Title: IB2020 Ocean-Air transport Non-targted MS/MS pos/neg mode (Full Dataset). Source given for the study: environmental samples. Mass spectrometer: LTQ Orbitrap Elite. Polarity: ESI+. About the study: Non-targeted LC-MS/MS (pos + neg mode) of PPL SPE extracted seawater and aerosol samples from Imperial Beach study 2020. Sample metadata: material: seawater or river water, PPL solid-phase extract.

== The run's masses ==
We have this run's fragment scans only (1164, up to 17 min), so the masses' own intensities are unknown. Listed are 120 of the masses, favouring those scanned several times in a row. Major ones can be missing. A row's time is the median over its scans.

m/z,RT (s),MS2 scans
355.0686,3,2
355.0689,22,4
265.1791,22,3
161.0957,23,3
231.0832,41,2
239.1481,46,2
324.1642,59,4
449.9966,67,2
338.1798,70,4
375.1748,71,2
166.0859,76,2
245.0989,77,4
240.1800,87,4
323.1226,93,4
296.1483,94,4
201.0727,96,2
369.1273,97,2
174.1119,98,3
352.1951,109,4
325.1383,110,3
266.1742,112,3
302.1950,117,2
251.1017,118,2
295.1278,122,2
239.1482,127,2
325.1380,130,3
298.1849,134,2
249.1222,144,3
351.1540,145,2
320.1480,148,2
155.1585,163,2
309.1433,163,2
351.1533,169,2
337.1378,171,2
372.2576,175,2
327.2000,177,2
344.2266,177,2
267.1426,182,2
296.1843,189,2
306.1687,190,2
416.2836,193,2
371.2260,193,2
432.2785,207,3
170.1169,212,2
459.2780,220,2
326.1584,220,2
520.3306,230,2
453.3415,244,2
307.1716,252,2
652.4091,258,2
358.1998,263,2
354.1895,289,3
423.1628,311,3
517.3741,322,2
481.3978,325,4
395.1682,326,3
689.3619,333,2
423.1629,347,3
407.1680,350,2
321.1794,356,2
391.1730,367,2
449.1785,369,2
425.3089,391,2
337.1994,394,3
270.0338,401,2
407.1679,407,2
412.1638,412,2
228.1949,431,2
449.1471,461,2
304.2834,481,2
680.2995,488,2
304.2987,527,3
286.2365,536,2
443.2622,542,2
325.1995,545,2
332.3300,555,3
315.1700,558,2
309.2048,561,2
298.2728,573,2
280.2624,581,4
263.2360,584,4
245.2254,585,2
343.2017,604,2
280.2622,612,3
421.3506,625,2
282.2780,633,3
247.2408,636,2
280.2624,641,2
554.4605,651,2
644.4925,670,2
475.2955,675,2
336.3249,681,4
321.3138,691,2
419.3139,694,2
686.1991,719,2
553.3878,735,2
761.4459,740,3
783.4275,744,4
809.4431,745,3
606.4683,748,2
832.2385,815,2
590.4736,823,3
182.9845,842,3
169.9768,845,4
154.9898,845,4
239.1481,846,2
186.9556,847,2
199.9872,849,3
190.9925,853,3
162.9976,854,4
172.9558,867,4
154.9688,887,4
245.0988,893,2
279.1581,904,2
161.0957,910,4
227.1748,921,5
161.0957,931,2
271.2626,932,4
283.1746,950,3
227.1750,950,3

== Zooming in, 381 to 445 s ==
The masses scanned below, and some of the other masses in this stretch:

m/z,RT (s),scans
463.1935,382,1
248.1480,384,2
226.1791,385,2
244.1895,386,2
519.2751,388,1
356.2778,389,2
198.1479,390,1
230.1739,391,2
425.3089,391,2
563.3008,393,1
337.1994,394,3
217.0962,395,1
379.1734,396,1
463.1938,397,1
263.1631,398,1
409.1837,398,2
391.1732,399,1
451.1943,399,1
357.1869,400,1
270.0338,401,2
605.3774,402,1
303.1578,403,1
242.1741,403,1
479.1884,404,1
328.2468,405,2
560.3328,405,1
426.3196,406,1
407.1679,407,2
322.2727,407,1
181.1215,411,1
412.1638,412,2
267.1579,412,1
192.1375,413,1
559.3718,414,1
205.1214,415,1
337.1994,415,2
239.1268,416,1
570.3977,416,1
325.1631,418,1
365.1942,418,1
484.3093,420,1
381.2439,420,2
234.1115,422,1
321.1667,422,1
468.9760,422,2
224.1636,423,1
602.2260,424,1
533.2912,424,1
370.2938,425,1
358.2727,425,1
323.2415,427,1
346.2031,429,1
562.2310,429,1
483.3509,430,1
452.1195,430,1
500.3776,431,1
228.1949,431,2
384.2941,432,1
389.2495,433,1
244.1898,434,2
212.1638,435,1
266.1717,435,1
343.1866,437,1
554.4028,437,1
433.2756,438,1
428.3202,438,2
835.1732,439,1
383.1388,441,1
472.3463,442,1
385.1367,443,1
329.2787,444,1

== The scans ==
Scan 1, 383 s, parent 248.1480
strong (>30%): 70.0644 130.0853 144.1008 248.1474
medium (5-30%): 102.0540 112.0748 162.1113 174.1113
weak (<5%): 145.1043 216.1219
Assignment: Likely formula C11H21NO5 ([M+H]+, ion C11H22NO5+). Confidence 0.80.
Peaks: m/z 70.0644 C4H8N+; m/z 102.0540 C4H8NO2+; m/z 112.0748 C6H10NO+; m/z 130.0853 C6H12NO2+; m/z 144.1008 C7H14NO2+; m/z 162.1113 C7H16NO3+; m/z 174.1113 C8H16NO3+; m/z 248.1474 C11H22NO5+ (precursor)

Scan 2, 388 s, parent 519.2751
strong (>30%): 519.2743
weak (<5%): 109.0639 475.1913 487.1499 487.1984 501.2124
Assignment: Ion formula C23H44NaO11+; adduct and structure open. Another ion of the same compound would help confirm this.

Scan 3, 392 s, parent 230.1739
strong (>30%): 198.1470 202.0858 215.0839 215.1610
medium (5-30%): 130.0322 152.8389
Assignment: Ion formula C12H24NO3+; adduct and structure open. A better scan would help confirm this.

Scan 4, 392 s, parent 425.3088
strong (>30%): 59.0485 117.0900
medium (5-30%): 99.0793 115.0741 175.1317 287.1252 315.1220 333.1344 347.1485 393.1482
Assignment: Likely PPG (7), CC(O)COC(C)COC(C)COC(C)COC(C)COC(C)COC(C)CO (C21H44O8, [M+H]+). Confidence 0.82.
Structure candidates for C21H44O8 [M+H]+, most likely first: 82% PPG (7), CC(O)COC(C)COC(C)COC(C)COC(C)COC(C)COC(C)CO; 13% CC(O)COCC(C)OCC(C)OCC(C)OCC(C)OCC(C)OCC(C)O; 5% none of these
Peaks: m/z 59.0485 C3H7O+; m/z 99.0793 C6H11O+; m/z 115.0741 C6H11O2+; m/z 117.0900 C6H13O2+; m/z 175.1317 C9H19O3+

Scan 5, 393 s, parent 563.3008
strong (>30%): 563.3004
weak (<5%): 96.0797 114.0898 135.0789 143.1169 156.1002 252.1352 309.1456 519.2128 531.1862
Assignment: Ion formula C25H48NaO12+; adduct and structure open. Another ion of the same compound would help confirm this.

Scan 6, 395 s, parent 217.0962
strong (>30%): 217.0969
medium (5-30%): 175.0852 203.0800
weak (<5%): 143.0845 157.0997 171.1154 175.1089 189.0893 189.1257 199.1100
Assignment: Likely formula C12H12N2O2 ([M+H]+, ion C12H13N2O2+). Confidence 0.96.
Peaks: m/z 175.0852 C10H11N2O+; m/z 203.0800 C11H11N2O2+; m/z 217.0969 C12H13N2O2+ (precursor)

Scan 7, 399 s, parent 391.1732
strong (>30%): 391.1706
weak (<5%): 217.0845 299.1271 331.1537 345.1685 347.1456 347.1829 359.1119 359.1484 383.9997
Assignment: Likely formula C21H26O7 ([M+H]+, ion C21H27O7+).

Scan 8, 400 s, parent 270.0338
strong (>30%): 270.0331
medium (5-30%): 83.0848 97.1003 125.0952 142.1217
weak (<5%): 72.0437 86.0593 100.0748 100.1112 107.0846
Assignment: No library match. Candidate ion formulas, none certain: C12H13ClNO2S+ 0.90. The first would be C12H12ClNO2S as [M+H]+. If C12H13ClNO2S+: fragment formulas: 107.0846 C8H11+, 100.0748 C5H10NO+, 86.0593 C4H8NO+, 83.0848 C6H11+, 72.0437 C3H6NO+.

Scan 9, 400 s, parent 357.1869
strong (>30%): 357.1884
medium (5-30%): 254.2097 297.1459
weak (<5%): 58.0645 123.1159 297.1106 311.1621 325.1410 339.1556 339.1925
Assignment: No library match. No formula scored well. By mass alone: 123.1159 C9H15+, 58.0645 C3H8N+.

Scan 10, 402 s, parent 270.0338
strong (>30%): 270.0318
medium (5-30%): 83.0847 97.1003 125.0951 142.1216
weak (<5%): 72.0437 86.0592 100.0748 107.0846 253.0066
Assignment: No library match. Candidate ion formulas, none certain: C12H13ClNO2S+ 0.90. The first would be C12H12ClNO2S as [M+H]+. If C12H13ClNO2S+: peaks explained: 253.0066 C12H10ClO2S+, 107.0846 C8H11+, 100.0748 C5H10NO+, 86.0592 C4H8NO+, 83.0847 C6H11+, 72.0437 C3H6NO+. Neutral losses: NH3 to 253.0066.

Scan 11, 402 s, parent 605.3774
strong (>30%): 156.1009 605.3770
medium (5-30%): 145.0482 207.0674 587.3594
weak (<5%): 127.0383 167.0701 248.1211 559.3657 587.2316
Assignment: Ion formula probably C33H53N2O8+. Confidence 0.56.
Peaks: m/z 145.0482 C6H9O4+; m/z 156.1009 C8H14NO2+; m/z 605.3770 C33H53N2O8+ (precursor)

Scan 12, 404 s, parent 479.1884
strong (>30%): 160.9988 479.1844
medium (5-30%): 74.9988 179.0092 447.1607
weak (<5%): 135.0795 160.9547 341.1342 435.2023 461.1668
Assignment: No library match. No formula scored well. Neutral losses: CH4O to 447.1607. By mass alone: 135.0795 C9H11O+.

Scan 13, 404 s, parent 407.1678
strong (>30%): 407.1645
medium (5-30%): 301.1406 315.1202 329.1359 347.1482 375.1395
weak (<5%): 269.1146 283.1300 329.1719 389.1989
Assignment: Likely formula C21H26O8 ([M+H]+, ion C21H27O8+). A better scan would help confirm this. Confidence 0.82.
Peaks: m/z 269.1146 C17H17O3+; m/z 283.1300 C18H19O3+; m/z 301.1406 C18H21O4+; m/z 315.1202 C18H19O5+; m/z 329.1359 C19H21O5+; m/z 329.1719 C20H25O4+; m/z 407.1645 C21H27O8+ (precursor)

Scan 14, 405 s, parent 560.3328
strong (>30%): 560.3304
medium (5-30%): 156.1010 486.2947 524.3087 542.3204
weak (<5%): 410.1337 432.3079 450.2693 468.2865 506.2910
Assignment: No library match. Candidate ion formulas, none certain: C28H51NO8P+ 0.73; C33H47NNaO5+ 0.14. The first would be C28H50NO8P as [M+H]+. If C28H51NO8P+: fragment formulas: 542.3204 C28H49NO7P+, 524.3087 C28H47NO6P+, 486.2947 C25H45NO6P+, 432.3079 C26H42NO4+, 156.1010 C8H14NO2+. Neutral losses: H2O to 542.3204.

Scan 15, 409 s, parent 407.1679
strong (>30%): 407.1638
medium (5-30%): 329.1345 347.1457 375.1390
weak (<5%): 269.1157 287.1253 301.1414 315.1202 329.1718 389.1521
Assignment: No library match. No formula scored well. Neutral losses: C2H4O2 to 347.1457.

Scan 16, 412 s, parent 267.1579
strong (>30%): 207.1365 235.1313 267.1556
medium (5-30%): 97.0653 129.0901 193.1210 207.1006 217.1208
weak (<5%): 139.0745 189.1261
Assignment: Likely formula C15H22O4 ([M+H]+, ion C15H23O4+). Confidence 0.82.
Peaks: m/z 129.0901 C7H13O2+; m/z 139.0745 C8H11O2+; m/z 189.1261 C13H17O+; m/z 193.1210 C12H17O2+; m/z 207.1006 C12H15O3+; m/z 207.1365 C13H19O2+; m/z 217.1208 C14H17O2+; m/z 235.1313 C14H19O3+; m/z 267.1556 C15H23O4+ (precursor)

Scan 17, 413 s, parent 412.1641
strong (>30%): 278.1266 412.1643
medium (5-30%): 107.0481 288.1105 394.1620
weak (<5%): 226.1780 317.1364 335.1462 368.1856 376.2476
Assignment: [M+H]+ of C25H21N3O3; best candidate, uncertain: Coelenteramide, O=C(Cc1ccc(O)cc1)Nc1ncc(-c2ccc(O)cc2)nc1Cc1ccccc1. Confidence 0.58.
Structure candidates for C25H21N3O3 [M+H]+, most likely first: 58% Coelenteramide, O=C(Cc1ccc(O)cc1)Nc1ncc(-c2ccc(O)cc2)nc1Cc1ccccc1; 4% COc1ccc(-c2cnc(NC(=O)Cc3ccc(O)cc3)c(-c3ccccc3)n2)cc1; 38% none of these
Peaks: m/z 107.0481 C7H7O+; m/z 278.1266 C17H16N3O+; m/z 288.1105 C18H14N3O+; m/z 412.1643 C25H22N3O3+ (precursor)

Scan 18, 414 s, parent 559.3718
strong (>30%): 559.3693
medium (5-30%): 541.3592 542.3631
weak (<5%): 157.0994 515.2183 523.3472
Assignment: Ion formula probably C32H51N2O6+. Confidence 0.57.
Structure candidates for C32H50N2O6 [M+H]+, most likely first: 12% CC1CC(C)CC(C)C(O)C(C#N)=CC=CCC(C2CCCC2C(=O)N2CCOCC2)OC(=O)CC(O)C(C)C1; 4% CC1(C)CC(C(CC(=O)O)NC(=O)CON=C2C=C3CCC4C(CCC5(C)C4CCC5(C)O)C3(C)CC2)CCO1; 84% none of these
Peaks: m/z 541.3592 C32H49N2O5+; m/z 559.3693 C32H51N2O6+ (precursor)

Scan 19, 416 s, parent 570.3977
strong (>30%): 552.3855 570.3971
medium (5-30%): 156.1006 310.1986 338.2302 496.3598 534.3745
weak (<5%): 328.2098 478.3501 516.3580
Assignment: Likely formula C31H55NO8 ([M+H]+, ion C31H56NO8+). Confidence 0.75.
Peaks: m/z 156.1006 C8H14NO2+; m/z 310.1986 C17H28NO4+; m/z 328.2098 C17H30NO5+; m/z 338.2302 C19H32NO4+; m/z 478.3501 C28H48NO5+; m/z 496.3598 C28H50NO6+; m/z 534.3745 C31H52NO6+; m/z 552.3855 C31H54NO7+; m/z 570.3971 C31H56NO8+ (precursor)

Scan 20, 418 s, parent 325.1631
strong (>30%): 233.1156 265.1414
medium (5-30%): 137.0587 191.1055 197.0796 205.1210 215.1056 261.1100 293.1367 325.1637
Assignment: Likely formula C17H24O6 ([M+H]+, ion C17H25O6+). Confidence 0.91.
Peaks: m/z 137.0587 C8H9O2+; m/z 191.1055 C12H15O2+; m/z 197.0796 C10H13O4+; m/z 205.1210 C13H17O2+; m/z 215.1056 C14H15O2+; m/z 233.1156 C14H17O3+; m/z 261.1100 C15H17O4+; m/z 265.1414 C15H21O4+; m/z 293.1367 C16H21O5+; m/z 325.1637 C17H25O6+ (precursor)

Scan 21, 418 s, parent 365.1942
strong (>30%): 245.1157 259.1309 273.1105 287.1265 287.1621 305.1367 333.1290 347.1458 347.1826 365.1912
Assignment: Likely formula C20H28O6 ([M+H]+, ion C20H29O6+). Confidence 0.88.
Peaks: m/z 245.1157 C15H17O3+; m/z 259.1309 C16H19O3+; m/z 287.1265 C17H19O4+; m/z 287.1621 C18H23O3+; m/z 305.1367 C17H21O5+; m/z 347.1826 C20H27O5+; m/z 365.1912 C20H29O6+ (precursor)

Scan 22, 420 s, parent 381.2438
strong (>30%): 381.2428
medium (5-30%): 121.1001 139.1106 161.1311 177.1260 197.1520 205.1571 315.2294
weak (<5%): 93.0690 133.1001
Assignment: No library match. Candidate ion formulas, none certain: C22H37O3S+ 0.67. If C22H37O3S+: assigned ions: 315.2294 C21H31O2+, 205.1571 C14H21O+, 197.1520 C12H21O2+, 177.1260 C12H17O+, 161.1311 C12H17+, 139.1106 C9H15O+, 133.1001 C10H13+, 121.1001 C9H13+, 93.0690 C7H9+.

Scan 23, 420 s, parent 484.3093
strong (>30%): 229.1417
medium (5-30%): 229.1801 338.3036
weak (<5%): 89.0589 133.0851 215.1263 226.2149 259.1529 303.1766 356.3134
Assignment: Likely formula C22H42O10 ([M+NH4]+, ion C22H46NO10+). Confidence 0.89.
Structure candidates for C22H42O10 [M+NH4]+, most likely first: 20% bis[2-[2-(2-hydroxyethoxy)ethoxy]ethyl] decanedioate, O=C(CCCCCCCCC(=O)OCCOCCOCCO)OCCOCCOCCO; 14% O=C(O)CCCCCCCCC(=O)OCCOCCOCCOCCOCCOCCO (in silico); 66% none of these
Peaks: m/z 89.0589 C4H9O2+; m/z 215.1263 C11H19O4+; m/z 226.2149 C14H28NO+; m/z 229.1417 C12H21O4+; m/z 229.1801 C16H23N+•; m/z 338.3036 C21H40NO2+

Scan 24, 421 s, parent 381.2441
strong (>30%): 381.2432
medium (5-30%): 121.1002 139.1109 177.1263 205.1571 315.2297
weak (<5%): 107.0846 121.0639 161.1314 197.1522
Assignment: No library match. Candidate ion formulas, none certain: C22H37O3S+ 0.68. If C22H37O3S+: fragments: 315.2297 C21H31O2+, 205.1571 C14H21O+, 197.1522 C12H21O2+, 177.1263 C12H17O+, 161.1314 C12H17+, 139.1109 C9H15O+, 121.1002 C9H13+, 121.0639 C8H9O+, 107.0846 C8H11+.

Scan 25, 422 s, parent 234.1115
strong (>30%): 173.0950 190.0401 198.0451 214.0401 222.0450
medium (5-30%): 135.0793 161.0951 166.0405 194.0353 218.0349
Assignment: Ion formula C13H16NO3+; adduct and structure open.

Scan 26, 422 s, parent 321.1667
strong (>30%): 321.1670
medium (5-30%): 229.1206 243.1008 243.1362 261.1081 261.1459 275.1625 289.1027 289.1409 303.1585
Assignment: Ion formula probably C18H25O5+. Confidence 0.80.
Peaks: m/z 229.1206 C15H17O2+; m/z 243.1362 C16H19O2+; m/z 261.1459 C16H21O3+; m/z 275.1625 C17H23O3+; m/z 289.1409 C17H21O4+; m/z 321.1670 C18H25O5+ (precursor)

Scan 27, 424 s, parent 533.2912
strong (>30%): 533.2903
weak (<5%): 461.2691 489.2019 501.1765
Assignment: Ion formula probably C24H46NaO11+. Confidence 0.54.
Peaks: m/z 461.2691 C21H42NaO9+; m/z 533.2903 C24H46NaO11+ (precursor)

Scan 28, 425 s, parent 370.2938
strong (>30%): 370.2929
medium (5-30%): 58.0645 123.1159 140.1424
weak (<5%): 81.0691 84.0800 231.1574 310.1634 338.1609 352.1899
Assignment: Ion formula C21H40NO4+; adduct and structure open. Confidence 1.00.
Peaks: m/z 58.0645 C3H8N+; m/z 81.0691 C6H9+; m/z 84.0800 C5H10N+; m/z 123.1159 C9H15+; m/z 140.1424 C9H18N+; m/z 231.1574 C12H23O4+; m/z 370.2929 C21H40NO4+ (precursor)

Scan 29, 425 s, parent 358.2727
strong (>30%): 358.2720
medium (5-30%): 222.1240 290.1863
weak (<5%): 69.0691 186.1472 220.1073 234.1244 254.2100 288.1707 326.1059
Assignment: Ion formula probably C23H36NO2+. A better scan would help confirm this.

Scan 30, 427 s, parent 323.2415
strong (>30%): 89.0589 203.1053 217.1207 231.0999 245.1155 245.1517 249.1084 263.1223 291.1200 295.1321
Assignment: Ion formula probably C16H35O6+. A better scan would help confirm this.

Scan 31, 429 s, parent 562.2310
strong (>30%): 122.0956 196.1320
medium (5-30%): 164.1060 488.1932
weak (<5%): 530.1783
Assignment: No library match. Candidate ion formulas, none certain: C34H32N3O5+ 0.49. By mass alone: 164.1060 C10H14NO+, 122.0956 C8H12N+.

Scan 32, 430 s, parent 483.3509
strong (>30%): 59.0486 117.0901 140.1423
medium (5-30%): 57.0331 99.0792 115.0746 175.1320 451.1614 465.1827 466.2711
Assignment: [M+H]+ of C24H50O9; best candidate, uncertain: PPG (8), CC(O)COC(C)COC(C)COC(C)COC(C)COC(C)COC(C)COC(C)CO. Confidence 0.52.
Structure candidates for C24H50O9 [M+H]+, most likely first: 52% PPG (8), CC(O)COC(C)COC(C)COC(C)COC(C)COC(C)COC(C)COC(C)CO; 19% CC(O)COC(C)COC(C)COC(C)COCC(C)OCC(C)OCC(C)OCC(C)O; 29% none of these
Peaks: m/z 57.0331 C3H5O+; m/z 59.0486 C3H7O+; m/z 99.0792 C6H11O+; m/z 115.0746 C6H11O2+; m/z 117.0901 C6H13O2+; m/z 175.1320 C9H19O3+

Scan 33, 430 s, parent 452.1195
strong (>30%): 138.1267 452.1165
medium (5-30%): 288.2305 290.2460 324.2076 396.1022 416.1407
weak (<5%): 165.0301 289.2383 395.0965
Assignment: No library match. No formula scored well. Neutral losses: HCl to 416.1407. By mass alone: 138.1267 C9H16N+.

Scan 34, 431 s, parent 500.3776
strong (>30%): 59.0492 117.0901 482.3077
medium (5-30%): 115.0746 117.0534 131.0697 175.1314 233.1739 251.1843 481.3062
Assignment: Appears at about the same time as scan 32, and the two masses fit one molecule, C24H50O9, as [M+H]+ there and [M+NH4]+ here. Likely PPG (8), CC(O)COC(C)COC(C)COC(C)COC(C)COC(C)COC(C)COC(C)CO (C24H50O9, [M+NH4]+). Confidence 0.83. Class: Organooxygen compounds.
Structure candidates for C24H50O9 [M+NH4]+, most likely first: 83% PPG (8), CC(O)COC(C)COC(C)COC(C)COC(C)COC(C)COC(C)COC(C)CO; 17% none of these
Peaks: m/z 59.0492 C3H7O+; m/z 115.0746 C6H11O2+; m/z 117.0534 C5H9O3+; m/z 117.0901 C6H13O2+; m/z 131.0697 C6H11O3+; m/z 175.1314 C9H19O3+; m/z 251.1843 C12H27O5+

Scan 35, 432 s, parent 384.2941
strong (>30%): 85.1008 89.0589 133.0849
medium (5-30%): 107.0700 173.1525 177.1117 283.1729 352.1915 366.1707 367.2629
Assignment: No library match. No formula scored well. By mass alone: 173.1525 C10H21O2+, 133.0849 C6H13O3+, 89.0589 C4H9O2+, 85.1008 C6H13+.

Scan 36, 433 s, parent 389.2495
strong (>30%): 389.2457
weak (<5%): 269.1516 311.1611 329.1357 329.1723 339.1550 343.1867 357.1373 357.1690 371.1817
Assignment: Ion formula probably C18H38NaO7+. Another ion of the same compound would help confirm this.

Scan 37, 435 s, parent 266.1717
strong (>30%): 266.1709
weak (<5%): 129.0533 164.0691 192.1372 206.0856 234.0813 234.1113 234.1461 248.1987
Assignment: Ion formula C13H25NNaO3+; adduct and structure open. Another ion of the same compound would help confirm this.

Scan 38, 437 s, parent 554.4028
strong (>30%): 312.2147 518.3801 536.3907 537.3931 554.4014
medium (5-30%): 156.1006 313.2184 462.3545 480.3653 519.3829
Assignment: Likely formula C31H55NO7 ([M+H]+, ion C31H56NO7+). Confidence 0.75.
Peaks: m/z 156.1006 C8H14NO2+; m/z 312.2147 C17H30NO4+; m/z 462.3545 C28H48NO4+; m/z 480.3653 C28H50NO5+; m/z 518.3801 C31H52NO5+; m/z 536.3907 C31H54NO6+; m/z 554.4014 C31H56NO7+ (precursor)

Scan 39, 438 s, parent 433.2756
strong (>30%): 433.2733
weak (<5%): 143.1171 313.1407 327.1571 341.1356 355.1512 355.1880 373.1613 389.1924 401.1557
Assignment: Ion formula C20H42NaO8+; adduct and structure open. Another ion of the same compound would help confirm this.

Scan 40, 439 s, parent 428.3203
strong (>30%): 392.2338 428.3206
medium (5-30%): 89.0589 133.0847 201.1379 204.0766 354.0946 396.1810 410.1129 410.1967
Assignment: Ion formula C20H46NO8+; adduct and structure open. A better scan would help confirm this.

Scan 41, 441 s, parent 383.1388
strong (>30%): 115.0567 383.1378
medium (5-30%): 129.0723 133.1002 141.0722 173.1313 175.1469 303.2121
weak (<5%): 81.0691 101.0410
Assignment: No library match. No formula scored well. By mass alone: 173.1313 C13H17+, 133.1002 C10H13+.

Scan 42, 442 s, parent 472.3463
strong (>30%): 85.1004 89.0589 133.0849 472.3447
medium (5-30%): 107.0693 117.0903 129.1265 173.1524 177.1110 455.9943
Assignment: [M+NH4]+ of C22H46O9; best candidate, uncertain: CCCCCCOCCOCCOCCOCCOCCOCCOCCOCCO. Confidence 0.58.
Structure candidates for C22H46O9 [M+NH4]+, most likely first: 58% CCCCCCOCCOCCOCCOCCOCCOCCOCCOCCO; 8% CCC(C)CCOCCOCCOCCOCCOCCOCCOCCOCCO; 34% none of these
Peaks: m/z 85.1004 C6H13+; m/z 89.0589 C4H9O2+; m/z 107.0693 C4H11O3+; m/z 117.0903 C6H13O2+; m/z 129.1265 C8H17O+; m/z 133.0849 C6H13O3+; m/z 173.1524 C10H21O2+; m/z 177.1110 C8H17O4+; m/z 472.3447 C22H50NO9+ (precursor)

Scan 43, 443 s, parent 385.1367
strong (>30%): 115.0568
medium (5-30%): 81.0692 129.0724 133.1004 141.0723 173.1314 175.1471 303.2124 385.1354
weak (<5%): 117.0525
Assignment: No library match. No formula scored well. By mass alone: 173.1314 C13H17+, 133.1004 C10H13+, 81.0692 C6H9+.

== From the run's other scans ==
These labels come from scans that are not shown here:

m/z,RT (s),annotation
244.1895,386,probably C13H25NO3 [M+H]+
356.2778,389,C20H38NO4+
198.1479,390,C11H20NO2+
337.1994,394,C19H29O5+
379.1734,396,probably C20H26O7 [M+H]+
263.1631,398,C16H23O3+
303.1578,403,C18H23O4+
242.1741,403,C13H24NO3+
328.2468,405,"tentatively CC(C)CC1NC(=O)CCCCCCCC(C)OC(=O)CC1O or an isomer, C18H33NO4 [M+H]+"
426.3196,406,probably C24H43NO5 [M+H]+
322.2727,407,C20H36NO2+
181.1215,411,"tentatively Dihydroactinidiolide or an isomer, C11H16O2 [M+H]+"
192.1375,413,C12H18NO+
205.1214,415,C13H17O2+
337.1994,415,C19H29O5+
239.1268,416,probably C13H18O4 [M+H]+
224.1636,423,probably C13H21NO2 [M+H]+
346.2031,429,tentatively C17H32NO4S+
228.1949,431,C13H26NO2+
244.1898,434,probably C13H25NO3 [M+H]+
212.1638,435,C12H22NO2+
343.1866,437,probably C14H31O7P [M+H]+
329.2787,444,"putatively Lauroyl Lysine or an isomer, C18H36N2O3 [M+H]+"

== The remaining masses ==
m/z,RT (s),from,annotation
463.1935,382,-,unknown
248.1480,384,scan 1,probably C11H21NO5 [M+H]+
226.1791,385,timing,probably [M+H-H2O]+ of the molecule that gives 244.1895 (C13H25NO3)
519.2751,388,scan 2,probably C23H44NaO11+
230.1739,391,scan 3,probably C12H24NO3+
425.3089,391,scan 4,"likely PPG (7), C21H44O8 [M+H]+, usually a lab contaminant"
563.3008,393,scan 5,probably C25H48NaO12+
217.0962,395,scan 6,probably C12H12N2O2 [M+H]+
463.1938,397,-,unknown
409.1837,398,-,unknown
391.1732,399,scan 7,probably C21H26O7 [M+H]+
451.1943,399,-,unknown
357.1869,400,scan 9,unknown
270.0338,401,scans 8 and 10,unknown
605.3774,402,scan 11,tentatively C33H53N2O8+
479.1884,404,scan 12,unknown
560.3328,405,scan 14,unknown
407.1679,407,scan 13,probably C21H26O8 [M+H]+
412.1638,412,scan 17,"tentatively Coelenteramide, C25H21N3O3 [M+H]+"
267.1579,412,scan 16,probably C15H22O4 [M+H]+
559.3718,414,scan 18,tentatively C32H51N2O6+
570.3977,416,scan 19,probably C31H55NO8 [M+H]+
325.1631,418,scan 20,probably C17H24O6 [M+H]+
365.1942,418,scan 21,probably C20H28O6 [M+H]+
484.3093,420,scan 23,probably C22H42O10 [M+NH4]+
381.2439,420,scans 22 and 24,unknown
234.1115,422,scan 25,probably C13H16NO3+
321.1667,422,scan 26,tentatively C18H25O5+
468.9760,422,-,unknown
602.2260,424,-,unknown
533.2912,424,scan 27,tentatively C24H46NaO11+
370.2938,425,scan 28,C21H40NO4+
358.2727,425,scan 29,tentatively C23H36NO2+
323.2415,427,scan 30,tentatively C16H35O6+
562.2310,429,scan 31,unknown
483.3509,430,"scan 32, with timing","probably [M+H]+ of the molecule that gives 500.3776 (likely PPG (8)), usually a lab contaminant"
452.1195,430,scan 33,unknown
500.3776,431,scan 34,"likely PPG (8), C24H50O9 [M+NH4]+, usually a lab contaminant"
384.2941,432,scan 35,unknown
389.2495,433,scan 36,tentatively C18H38NaO7+
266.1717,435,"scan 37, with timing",probably [M+Na]+ of the molecule that gives 244.1898 (C13H25NO3)
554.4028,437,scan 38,probably C31H55NO7 [M+H]+
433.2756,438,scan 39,probably C20H42NaO8+
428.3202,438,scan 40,probably C20H46NO8+
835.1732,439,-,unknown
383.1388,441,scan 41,unknown
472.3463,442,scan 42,"tentatively CCCCCCOCCOCCOCCOCCOCCOCCOCCOCCO, C22H46O9 [M+NH4]+, usually a lab contaminant"
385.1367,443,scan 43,unknown

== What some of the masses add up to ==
- At 386 s, 2 masses probably come from one molecule, C13H25NO3: 244.1895 [M+H]+ and 226.1791 [M+H-H2O]+.
- At 431 s, 2 masses probably come from one molecule, likely PPG (8) (C24H50O9), usually a lab contaminant: 500.3776 [M+NH4]+ and 483.3509 [M+H]+.
- At 434 s, 2 masses probably come from one molecule, C13H25NO3: 244.1898 [M+H]+ and 266.1717 [M+Na]+.